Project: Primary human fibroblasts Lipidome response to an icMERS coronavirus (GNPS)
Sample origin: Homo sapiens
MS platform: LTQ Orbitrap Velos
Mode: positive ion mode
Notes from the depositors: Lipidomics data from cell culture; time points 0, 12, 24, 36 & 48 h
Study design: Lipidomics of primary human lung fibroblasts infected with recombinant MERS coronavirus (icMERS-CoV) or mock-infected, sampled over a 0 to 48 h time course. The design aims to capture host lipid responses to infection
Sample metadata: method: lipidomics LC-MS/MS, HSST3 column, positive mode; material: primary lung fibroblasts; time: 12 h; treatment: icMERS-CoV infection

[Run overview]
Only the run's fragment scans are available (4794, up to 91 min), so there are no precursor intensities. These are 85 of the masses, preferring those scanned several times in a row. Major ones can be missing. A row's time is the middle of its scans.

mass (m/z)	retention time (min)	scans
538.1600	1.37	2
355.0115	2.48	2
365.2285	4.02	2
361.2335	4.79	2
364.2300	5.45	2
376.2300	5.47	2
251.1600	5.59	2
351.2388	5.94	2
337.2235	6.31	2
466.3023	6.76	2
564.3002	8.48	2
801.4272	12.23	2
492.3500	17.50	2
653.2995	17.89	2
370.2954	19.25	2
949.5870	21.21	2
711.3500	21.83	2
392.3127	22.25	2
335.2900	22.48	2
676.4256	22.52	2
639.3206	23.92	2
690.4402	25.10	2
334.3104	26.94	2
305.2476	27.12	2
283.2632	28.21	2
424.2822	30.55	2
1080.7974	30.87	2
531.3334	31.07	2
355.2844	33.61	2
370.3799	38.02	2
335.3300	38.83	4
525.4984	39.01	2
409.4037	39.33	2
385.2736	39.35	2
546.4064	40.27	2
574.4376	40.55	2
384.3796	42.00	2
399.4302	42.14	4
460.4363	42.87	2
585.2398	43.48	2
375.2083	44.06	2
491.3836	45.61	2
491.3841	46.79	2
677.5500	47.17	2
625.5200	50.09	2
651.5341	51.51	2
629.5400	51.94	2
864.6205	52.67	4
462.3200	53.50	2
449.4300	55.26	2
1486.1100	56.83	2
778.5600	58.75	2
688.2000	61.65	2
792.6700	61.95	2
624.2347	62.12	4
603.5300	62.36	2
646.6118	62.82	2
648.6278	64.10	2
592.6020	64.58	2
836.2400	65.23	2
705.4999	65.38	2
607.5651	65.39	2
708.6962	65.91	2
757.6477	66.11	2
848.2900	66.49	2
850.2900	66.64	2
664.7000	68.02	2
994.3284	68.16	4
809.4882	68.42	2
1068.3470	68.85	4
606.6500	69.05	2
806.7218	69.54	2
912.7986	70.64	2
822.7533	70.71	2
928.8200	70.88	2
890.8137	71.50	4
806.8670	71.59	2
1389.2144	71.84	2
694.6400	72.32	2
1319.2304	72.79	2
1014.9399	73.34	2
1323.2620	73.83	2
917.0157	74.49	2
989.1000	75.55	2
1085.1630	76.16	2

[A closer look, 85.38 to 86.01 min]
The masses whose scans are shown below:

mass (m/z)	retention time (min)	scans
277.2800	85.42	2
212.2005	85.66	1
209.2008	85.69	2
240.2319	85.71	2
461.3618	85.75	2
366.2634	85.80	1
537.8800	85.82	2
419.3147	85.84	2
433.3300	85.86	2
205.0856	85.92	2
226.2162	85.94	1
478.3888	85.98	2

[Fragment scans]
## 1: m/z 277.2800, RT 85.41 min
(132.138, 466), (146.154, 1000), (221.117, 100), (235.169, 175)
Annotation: No confident match or formula.

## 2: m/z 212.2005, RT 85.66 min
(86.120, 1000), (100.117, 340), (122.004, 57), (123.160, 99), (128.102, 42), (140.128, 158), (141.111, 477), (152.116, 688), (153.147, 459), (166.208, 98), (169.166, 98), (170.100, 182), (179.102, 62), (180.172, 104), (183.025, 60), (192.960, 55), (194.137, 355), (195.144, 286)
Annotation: Best ion formula, uncertain: C13H26NO+. Much of the strong signal is not assigned to this ion.

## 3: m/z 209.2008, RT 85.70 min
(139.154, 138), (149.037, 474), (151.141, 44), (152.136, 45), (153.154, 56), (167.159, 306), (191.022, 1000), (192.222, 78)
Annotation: Ion formula C13H25N2+; adduct and structure open. A better scan would help confirm this. Much of the strong signal is not assigned to this ion.

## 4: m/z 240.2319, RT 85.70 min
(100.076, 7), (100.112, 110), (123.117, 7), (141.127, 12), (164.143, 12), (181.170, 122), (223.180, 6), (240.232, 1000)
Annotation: Best ion formula, uncertain: C15H30NO+.

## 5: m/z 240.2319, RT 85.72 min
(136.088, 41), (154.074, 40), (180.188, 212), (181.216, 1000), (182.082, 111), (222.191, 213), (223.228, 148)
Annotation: Best ion formula, uncertain: C15H30NO+. Much of the strong signal is not assigned to this ion.

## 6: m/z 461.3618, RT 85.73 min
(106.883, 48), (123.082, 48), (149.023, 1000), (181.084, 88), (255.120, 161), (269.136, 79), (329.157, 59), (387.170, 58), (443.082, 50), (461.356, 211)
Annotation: C29H49O4+; most likely C29H48O4 as [M+H]+. No structure assigned. Likely class: Benzene and substituted derivatives. A better scan would help confirm this.
Candidates for C29H48O4 [M+H]+, with the chance of each:
1-O-decyl 2-O-undecyl benzene-1,2-dicarboxylate, CCCCCCCCCCCOC(=O)c1ccccc1C(=O)OCCCCCCCCCC 0.13
2-henicosoxycarbonylbenzoic acid, CCCCCCCCCCCCCCCCCCCCCOC(=O)c1ccccc1C(=O)O 0.08
none of these 0.79
Assigned peaks:
149.023: C8H5O3+

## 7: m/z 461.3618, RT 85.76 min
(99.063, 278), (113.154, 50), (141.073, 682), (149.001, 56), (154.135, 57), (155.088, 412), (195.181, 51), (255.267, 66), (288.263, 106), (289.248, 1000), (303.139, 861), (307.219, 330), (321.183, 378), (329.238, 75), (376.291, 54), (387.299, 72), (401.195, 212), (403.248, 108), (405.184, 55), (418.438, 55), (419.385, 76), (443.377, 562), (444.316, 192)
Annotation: Ion formula C29H49O4+; adduct and structure open. A better scan would help confirm this. Much of the strong signal is not assigned to this ion.

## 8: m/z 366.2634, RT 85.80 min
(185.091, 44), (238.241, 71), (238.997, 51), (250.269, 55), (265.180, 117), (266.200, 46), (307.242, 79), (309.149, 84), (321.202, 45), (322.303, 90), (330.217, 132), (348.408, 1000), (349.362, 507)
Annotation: Best ion formula, uncertain: C21H36NO4+. A better scan would help confirm this. Much of the strong signal is not assigned to this ion.

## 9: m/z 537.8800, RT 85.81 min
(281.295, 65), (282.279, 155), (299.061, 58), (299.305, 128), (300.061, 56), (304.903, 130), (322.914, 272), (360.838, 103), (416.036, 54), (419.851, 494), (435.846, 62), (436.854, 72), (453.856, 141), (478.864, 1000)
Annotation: Likely inorganic or metal-containing ion.

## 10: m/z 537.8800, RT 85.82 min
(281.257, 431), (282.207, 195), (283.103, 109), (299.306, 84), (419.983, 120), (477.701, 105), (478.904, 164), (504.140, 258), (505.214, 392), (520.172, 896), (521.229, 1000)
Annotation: Likely inorganic or metal-containing ion. A better scan would help confirm this.

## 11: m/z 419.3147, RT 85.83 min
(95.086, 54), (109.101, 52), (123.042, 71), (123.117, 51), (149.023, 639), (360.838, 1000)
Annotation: C26H43O4+; most likely C26H42O4 as [M+H]+. No structure assigned. Much of the strong signal is not assigned to this ion.

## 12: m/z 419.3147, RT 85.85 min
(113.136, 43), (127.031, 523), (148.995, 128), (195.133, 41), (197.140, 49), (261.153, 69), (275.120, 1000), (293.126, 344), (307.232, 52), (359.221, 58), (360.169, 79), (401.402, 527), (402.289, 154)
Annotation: Best ion formula, uncertain: C26H43O4+. A better scan would help confirm this. Much of the strong signal is not assigned to this ion.

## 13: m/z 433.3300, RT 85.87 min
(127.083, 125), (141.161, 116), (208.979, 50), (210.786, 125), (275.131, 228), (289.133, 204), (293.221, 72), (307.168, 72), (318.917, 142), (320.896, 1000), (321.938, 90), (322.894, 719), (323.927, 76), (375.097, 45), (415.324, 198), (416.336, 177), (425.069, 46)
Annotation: Best ion formula, uncertain: C27H45O4+. Much of the strong signal is not assigned to this ion.

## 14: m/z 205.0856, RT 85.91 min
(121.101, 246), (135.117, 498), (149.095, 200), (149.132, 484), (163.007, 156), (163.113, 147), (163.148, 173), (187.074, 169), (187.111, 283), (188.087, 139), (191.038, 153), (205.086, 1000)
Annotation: Best ion formula, uncertain: C12H13O3+.

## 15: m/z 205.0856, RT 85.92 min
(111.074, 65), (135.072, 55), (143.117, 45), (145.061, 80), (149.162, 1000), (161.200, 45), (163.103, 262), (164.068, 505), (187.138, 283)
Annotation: Ion formula C12H13O3+; adduct and structure open. A better scan would help confirm this. Much of the strong signal is not assigned to this ion.

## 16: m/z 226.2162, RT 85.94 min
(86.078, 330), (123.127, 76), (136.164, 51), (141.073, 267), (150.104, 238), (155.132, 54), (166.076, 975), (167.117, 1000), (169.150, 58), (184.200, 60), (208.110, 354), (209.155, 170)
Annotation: Best ion formula, uncertain: C14H28NO+. A better scan would help confirm this. Much of the strong signal is not assigned to this ion.

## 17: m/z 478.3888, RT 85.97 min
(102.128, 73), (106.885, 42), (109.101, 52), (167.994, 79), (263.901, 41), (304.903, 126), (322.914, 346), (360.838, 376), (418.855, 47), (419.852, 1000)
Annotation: Low-mass fragments fit 109.101 C8H13+, 102.128 C6H16N+.

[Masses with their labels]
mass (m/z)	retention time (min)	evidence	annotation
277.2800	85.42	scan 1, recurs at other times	unassigned (perhaps background, or a peak's tail)
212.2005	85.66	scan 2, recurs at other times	tentatively C13H26NO+ (the spectrum may be mixed) (perhaps background, or a peak's tail)
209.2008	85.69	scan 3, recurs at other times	probably C13H25N2+ (the spectrum may be mixed) (perhaps background, or a peak's tail)
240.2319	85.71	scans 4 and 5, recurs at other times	tentatively C15H30NO+ (perhaps background, or a peak's tail)
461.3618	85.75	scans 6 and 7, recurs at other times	probably C29H48O4 [M+H]+ (perhaps background, or a peak's tail)
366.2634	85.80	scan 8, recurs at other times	tentatively C21H36NO4+ (the spectrum may be mixed) (perhaps background, or a peak's tail)
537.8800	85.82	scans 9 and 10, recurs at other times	probably an inorganic or metal-containing ion (perhaps background, or a peak's tail)
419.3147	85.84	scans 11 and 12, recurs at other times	probably C26H42O4 [M+H]+ (the spectrum may be mixed) (perhaps background, or a peak's tail)
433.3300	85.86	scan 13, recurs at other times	tentatively C27H45O4+ (the spectrum may be mixed) (perhaps background, or a peak's tail)
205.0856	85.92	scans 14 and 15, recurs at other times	tentatively C12H13O3+ (perhaps background, or a peak's tail)
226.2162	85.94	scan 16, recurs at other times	tentatively C14H28NO+ (the spectrum may be mixed) (perhaps background, or a peak's tail)
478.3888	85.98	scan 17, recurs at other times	unassigned (perhaps background, or a peak's tail)